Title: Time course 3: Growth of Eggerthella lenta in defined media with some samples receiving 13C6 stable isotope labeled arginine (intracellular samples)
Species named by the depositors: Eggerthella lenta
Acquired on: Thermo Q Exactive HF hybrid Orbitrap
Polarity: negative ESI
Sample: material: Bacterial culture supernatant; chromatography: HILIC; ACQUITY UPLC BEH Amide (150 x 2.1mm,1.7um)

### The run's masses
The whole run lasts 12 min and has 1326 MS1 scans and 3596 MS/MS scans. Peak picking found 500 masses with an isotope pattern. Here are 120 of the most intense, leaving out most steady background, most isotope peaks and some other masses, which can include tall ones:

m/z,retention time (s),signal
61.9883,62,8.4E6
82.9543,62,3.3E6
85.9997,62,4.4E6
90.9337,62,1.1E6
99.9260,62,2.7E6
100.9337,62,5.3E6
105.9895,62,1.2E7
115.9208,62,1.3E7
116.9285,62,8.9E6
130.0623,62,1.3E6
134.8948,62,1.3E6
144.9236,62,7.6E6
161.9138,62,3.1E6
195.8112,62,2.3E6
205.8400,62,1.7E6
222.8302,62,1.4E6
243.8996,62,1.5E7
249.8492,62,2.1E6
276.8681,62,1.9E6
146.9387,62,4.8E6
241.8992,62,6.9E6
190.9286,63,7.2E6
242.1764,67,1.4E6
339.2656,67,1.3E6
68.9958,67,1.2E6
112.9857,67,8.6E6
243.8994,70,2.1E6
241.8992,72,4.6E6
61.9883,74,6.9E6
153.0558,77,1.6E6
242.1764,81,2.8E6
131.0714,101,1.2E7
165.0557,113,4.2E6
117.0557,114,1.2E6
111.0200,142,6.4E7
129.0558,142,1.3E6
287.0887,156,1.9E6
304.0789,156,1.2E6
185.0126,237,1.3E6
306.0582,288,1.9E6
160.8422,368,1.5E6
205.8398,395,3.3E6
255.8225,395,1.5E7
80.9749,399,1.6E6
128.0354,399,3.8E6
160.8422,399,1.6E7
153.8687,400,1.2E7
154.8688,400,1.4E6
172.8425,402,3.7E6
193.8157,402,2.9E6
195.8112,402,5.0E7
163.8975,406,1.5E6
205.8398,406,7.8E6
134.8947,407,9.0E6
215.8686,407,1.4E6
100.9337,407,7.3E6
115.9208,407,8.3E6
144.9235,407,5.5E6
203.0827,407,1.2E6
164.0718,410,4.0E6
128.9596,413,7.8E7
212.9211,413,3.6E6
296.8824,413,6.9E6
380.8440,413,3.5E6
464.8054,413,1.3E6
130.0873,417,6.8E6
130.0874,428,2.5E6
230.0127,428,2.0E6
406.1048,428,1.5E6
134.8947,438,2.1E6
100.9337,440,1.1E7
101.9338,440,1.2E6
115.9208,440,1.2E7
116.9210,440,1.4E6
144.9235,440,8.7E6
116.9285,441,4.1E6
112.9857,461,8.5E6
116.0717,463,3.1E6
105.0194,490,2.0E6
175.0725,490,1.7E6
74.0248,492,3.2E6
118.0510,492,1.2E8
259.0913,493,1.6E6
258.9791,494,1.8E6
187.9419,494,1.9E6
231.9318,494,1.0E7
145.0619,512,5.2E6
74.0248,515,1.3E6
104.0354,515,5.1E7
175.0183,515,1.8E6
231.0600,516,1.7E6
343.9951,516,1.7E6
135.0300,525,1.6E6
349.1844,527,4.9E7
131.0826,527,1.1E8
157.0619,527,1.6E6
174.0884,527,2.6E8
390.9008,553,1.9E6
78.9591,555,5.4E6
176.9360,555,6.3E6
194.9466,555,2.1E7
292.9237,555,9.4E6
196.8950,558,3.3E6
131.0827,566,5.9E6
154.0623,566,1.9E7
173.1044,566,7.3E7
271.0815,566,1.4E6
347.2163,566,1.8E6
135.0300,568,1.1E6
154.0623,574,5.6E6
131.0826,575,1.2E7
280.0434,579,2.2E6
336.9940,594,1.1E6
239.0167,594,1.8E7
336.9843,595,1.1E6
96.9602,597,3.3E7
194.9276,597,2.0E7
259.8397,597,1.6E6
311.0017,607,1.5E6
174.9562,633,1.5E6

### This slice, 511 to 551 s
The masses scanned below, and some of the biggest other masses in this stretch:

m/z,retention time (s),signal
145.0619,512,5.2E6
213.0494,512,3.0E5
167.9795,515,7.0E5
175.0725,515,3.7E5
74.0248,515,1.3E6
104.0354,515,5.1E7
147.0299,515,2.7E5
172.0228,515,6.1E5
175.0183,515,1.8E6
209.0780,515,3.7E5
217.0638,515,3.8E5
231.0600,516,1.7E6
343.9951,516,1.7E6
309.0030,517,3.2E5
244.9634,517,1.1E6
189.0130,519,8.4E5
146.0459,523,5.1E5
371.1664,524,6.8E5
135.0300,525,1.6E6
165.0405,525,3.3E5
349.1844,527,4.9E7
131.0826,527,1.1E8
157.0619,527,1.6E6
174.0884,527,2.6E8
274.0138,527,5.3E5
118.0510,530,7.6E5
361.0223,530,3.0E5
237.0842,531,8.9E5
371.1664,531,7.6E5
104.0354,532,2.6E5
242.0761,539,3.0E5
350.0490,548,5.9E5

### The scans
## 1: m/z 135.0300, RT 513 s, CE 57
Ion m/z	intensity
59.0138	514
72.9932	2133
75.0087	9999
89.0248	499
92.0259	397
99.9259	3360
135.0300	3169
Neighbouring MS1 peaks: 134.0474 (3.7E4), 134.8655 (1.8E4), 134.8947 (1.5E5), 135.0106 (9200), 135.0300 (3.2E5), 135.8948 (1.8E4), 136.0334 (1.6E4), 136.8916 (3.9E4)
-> Composition C4H7O5-; not identified further. Confidence 1.00.
Assigned peaks:
- 59.0138: C2H3O2- (loss of C2H4O3)
- 72.9932: C2HO3- (loss of C2H6O2)
- 75.0087: C2H3O3- (loss of C2H4O2)
- 89.0248: C3H5O3- (loss of CH2O2)
- 135.0300: precursor

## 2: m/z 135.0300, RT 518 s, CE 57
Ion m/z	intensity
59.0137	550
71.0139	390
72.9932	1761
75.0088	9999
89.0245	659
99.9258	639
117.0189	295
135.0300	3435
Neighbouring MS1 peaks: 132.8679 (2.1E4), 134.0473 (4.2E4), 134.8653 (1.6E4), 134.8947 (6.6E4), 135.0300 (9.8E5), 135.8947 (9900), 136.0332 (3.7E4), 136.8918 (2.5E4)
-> Neutral formula C4H8O5 ([M-H]-); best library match Threonic acid, SMILES O=C(O)C(O)C(O)CO.
Assigned peaks:
- 59.0137: C2H3O2- acetate or sugar cross-ring ion
- 71.0139: C3H3O2- (loss of CH2O2 + H2O)
- 72.9932: C2HO3- (loss of C2H6O2)
- 75.0088: C2H3O3- (loss of C2H4O2)
- 89.0245: C3H5O3- (loss of CH2O2)
- 117.0189: C4H5O4- (loss of H2O)
- 135.0300: precursor

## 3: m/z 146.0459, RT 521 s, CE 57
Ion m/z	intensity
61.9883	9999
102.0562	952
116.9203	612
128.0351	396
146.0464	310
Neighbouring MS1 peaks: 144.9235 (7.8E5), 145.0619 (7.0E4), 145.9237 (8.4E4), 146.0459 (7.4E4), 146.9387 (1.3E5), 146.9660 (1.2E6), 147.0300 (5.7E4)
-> Composition C5H8NO4-; not identified further. Confidence 1.00.
Assigned peaks:
- 102.0562: C4H8NO2- (loss of CO2)
- 146.0464: precursor

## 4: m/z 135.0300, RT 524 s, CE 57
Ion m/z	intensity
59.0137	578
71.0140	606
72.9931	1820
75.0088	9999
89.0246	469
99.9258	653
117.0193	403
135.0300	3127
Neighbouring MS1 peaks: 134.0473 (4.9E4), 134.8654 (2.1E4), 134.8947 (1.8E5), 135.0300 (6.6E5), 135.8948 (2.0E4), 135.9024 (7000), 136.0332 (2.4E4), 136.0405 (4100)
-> [M-H]-, C4H8O5, O=C(O)C(O)C(O)CO, Threonic acid [level 2]. Compound class: Organic oxygen compounds / Organooxygen compounds.
Assigned peaks:
- 59.0137: C2H3O2- acetate or sugar cross-ring ion
- 71.0140: C3H3O2- (loss of CH2O2 + H2O)
- 72.9931: C2HO3- (loss of C2H6O2)
- 75.0088: C2H3O3- (loss of C2H4O2)
- 89.0246: C3H5O3- (loss of CH2O2)
- 117.0193: C4H5O4- (loss of H2O)
- 135.0300: precursor

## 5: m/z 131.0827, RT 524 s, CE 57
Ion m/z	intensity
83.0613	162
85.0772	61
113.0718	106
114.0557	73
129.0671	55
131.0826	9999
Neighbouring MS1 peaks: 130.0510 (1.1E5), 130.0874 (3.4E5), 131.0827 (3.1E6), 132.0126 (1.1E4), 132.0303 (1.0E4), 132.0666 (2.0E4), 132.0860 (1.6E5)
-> Composition C5H11N2O2-; not identified further. Confidence 1.00. Class: Carboxylic acids and derivatives.
Assigned peaks:
- 83.0613: C4H7N2- (loss of CH4O2)
- 85.0772: C4H9N2- (loss of CH2O2)
- 113.0718: C5H9N2O- (loss of H2O)
- 114.0557: C5H8NO2- (loss of NH3)
- 131.0826: precursor

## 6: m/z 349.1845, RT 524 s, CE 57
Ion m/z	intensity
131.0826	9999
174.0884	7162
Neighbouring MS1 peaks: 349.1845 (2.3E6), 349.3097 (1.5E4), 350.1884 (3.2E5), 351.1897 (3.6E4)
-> Composition C12H25N6O6-; not identified further. Confidence 0.98. Class: Carboxylic acids and derivatives.
Assigned peaks:
- 131.0826: C5H11N2O2-
- 174.0884: C6H12N3O3-

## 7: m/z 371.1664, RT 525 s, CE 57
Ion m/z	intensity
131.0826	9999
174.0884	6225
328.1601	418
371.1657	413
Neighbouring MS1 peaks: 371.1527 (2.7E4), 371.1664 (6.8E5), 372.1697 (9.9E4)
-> Composition C12H24N6NaO6-; not identified further. This ion alone may not settle the call. Confidence 0.96.
Assigned peaks:
- 131.0826: C5H11N2O2-
- 174.0884: C6H12N3O3-
- 328.1601: C11H23N5NaO5- (loss of HNCO)
- 371.1657: precursor

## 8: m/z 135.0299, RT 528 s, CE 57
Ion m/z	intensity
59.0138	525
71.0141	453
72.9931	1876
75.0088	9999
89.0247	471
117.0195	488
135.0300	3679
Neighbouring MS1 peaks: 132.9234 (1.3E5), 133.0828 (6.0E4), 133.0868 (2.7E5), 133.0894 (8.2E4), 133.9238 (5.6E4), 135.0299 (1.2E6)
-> [M-H]-, C4H8O5, O=C(O)C(O)C(O)CO, Threonic acid [level 2]. Class: Organic oxygen compounds > Organooxygen compounds.
Assigned peaks:
- 59.0138: C2H3O2- acetate or sugar cross-ring ion
- 71.0141: C3H3O2- (loss of CH2O2 + H2O)
- 72.9931: C2HO3- (loss of C2H6O2)
- 75.0088: C2H3O3- (loss of C2H4O2)
- 89.0247: C3H5O3- (loss of CH2O2)
- 117.0195: C4H5O4- (loss of H2O)
- 135.0300: precursor

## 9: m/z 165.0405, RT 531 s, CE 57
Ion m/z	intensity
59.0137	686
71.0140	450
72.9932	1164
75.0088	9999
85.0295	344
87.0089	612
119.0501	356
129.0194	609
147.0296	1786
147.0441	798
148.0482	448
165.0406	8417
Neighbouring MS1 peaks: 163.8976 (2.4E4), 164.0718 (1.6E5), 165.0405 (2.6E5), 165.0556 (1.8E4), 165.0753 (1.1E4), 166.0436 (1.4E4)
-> Composition C5H9O6-; not identified further. Confidence 1.00. Class: Organooxygen compounds.
Assigned peaks:
- 59.0137: C2H3O2-
- 71.0140: C3H3O2- (loss of C2H6O4)
- 72.9932: C2HO3- (loss of C3H8O3)
- 75.0088: C2H3O3- (loss of C3H6O3)
- 87.0089: C3H3O3- (loss of C2H6O3)
- 129.0194: C5H5O4- (loss of 2 H2O)
- 147.0296: C5H7O5- (loss of H2O)
- 165.0406: precursor

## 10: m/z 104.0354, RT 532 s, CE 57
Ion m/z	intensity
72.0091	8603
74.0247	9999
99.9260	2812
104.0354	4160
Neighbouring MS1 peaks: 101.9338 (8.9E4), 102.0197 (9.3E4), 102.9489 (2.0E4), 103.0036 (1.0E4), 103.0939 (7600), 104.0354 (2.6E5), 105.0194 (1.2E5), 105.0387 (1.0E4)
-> Best structure, with high confidence: SERINE, NC(CO)C(=O)O (C3H7NO3, [M-H]-). Confidence 0.92. Class: Carboxylic acids and derivatives.
Assigned peaks:
- 72.0091: C2H2NO2- (loss of CH4O)
- 74.0247: C2H4NO2- glycinate
- 104.0354: precursor
Chance of each structure for C3H7NO3 [M-H]-:
- SERINE, NC(CO)C(=O)O (0.92)
- something else (0.08)

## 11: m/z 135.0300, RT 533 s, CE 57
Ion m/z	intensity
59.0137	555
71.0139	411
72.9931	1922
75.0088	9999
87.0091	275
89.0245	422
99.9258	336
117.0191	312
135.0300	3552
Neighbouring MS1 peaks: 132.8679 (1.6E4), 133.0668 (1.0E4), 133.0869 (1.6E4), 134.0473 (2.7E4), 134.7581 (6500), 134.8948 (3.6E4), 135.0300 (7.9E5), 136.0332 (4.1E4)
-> Level 2: Threonic acid | C4H8O5 | [M-H]- | O=C(O)C(O)C(O)CO.
Assigned peaks:
- 59.0137: C2H3O2- acetate or sugar cross-ring ion
- 71.0139: C3H3O2- (loss of CH2O2 + H2O)
- 72.9931: C2HO3- (loss of C2H6O2)
- 75.0088: C2H3O3- (loss of C2H4O2)
- 87.0091: C3H3O3- (loss of CH4O2)
- 89.0245: C3H5O3- (loss of CH2O2)
- 117.0191: C4H5O4- (loss of H2O)
- 135.0300: precursor

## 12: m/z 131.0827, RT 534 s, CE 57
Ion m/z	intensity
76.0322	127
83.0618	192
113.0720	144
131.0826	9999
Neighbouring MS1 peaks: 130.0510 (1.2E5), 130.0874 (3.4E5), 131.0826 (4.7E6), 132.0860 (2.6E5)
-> Composition C5H11N2O2-; not identified further. Confidence 1.00.
Assigned peaks:
- 83.0618: C4H7N2- (loss of CH4O2)
- 113.0720: C5H9N2O- (loss of H2O)
- 131.0826: precursor

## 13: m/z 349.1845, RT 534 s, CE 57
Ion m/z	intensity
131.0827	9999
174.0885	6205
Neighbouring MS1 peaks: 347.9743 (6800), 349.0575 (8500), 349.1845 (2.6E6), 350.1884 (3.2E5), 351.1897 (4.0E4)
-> Best ion formula, uncertain: C12H25N6O6-. Confidence 0.89. Class: Carboxylic acids and derivatives.
Assigned peaks:
- 131.0827: C5H11N2O2-
- 174.0885: C6H12N3O3-

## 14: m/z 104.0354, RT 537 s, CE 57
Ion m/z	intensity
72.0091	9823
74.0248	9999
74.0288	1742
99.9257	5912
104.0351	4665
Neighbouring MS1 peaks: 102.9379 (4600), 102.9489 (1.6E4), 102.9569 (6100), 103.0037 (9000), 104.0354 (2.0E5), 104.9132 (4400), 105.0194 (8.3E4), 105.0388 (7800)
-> Best structure, with high confidence: SERINE, NC(CO)C(=O)O (C3H7NO3, [M-H]-). Confidence 0.92. Class: Carboxylic acids and derivatives.
Assigned peaks:
- 72.0091: C2H2NO2- (loss of CH4O)
- 74.0248: C2H4NO2- glycinate
- 104.0351: precursor
Chance of each structure for C3H7NO3 [M-H]-:
- SERINE, NC(CO)C(=O)O (0.92)
- something else (0.08)

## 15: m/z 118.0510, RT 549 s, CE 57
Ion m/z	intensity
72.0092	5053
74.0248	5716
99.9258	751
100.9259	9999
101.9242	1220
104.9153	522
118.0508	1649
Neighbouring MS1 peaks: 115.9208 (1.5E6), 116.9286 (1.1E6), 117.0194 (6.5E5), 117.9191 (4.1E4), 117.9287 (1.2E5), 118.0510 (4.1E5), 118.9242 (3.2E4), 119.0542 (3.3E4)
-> Composition C4H8NO3-; not identified further.

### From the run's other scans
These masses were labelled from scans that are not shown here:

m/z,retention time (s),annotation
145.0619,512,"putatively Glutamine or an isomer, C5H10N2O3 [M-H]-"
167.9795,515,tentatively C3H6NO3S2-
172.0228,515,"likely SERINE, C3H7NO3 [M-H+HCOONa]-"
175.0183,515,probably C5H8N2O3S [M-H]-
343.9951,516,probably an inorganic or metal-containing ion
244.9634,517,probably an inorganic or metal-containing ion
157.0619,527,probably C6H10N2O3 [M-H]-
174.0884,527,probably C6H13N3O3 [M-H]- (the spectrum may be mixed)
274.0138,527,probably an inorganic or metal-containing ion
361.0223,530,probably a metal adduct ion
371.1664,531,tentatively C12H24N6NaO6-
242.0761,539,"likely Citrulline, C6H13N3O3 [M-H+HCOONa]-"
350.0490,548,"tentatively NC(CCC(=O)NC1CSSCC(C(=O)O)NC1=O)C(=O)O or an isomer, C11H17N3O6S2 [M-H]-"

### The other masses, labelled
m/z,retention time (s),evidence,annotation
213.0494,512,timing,probably [M-H+HCOONa]- of the molecule that gives 145.0619 (putatively Glutamine or an isomer)
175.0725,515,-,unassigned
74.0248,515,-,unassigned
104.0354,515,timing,probably [M-H]- of the molecule that gives 172.0228 (likely SERINE)
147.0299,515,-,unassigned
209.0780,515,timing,probably [2M-H]- of the molecule that gives 172.0228 (likely SERINE)
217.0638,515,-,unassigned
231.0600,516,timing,probably [2M+Na-2H]- of the molecule that gives 172.0228 (likely SERINE)
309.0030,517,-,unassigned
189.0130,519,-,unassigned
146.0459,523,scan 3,C5H8NO4-
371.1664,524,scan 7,probably C12H24N6NaO6-
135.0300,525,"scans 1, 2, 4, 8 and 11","putatively Threonic acid, C4H8O5 [M-H]-"
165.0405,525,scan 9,C5H9O6-
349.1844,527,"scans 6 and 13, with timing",probably [2M-H]- of the molecule that gives 174.0884 (C6H13N3O3)
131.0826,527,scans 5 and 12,C5H11N2O2-
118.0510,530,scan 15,probably C4H8NO3-
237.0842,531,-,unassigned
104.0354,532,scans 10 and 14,"SERINE, C3H7NO3 [M-H]-"

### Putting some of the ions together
- At 512 s, 2 masses probably come from one molecule, putatively Glutamine or an isomer (C5H10N2O3): 145.0619 [M-H]- and 213.0494 [M-H+HCOONa]-.
- At 515 s, 4 masses probably come from one molecule, likely SERINE (C3H7NO3): 172.0228 [M-H+HCOONa]-, 104.0354 [M-H]-, 209.0780 [2M-H]- and 231.0600 [2M+Na-2H]-.
- At 527 s, 2 masses probably come from one molecule, C6H13N3O3: 174.0884 [M-H]- and 349.1844 [2M-H]-.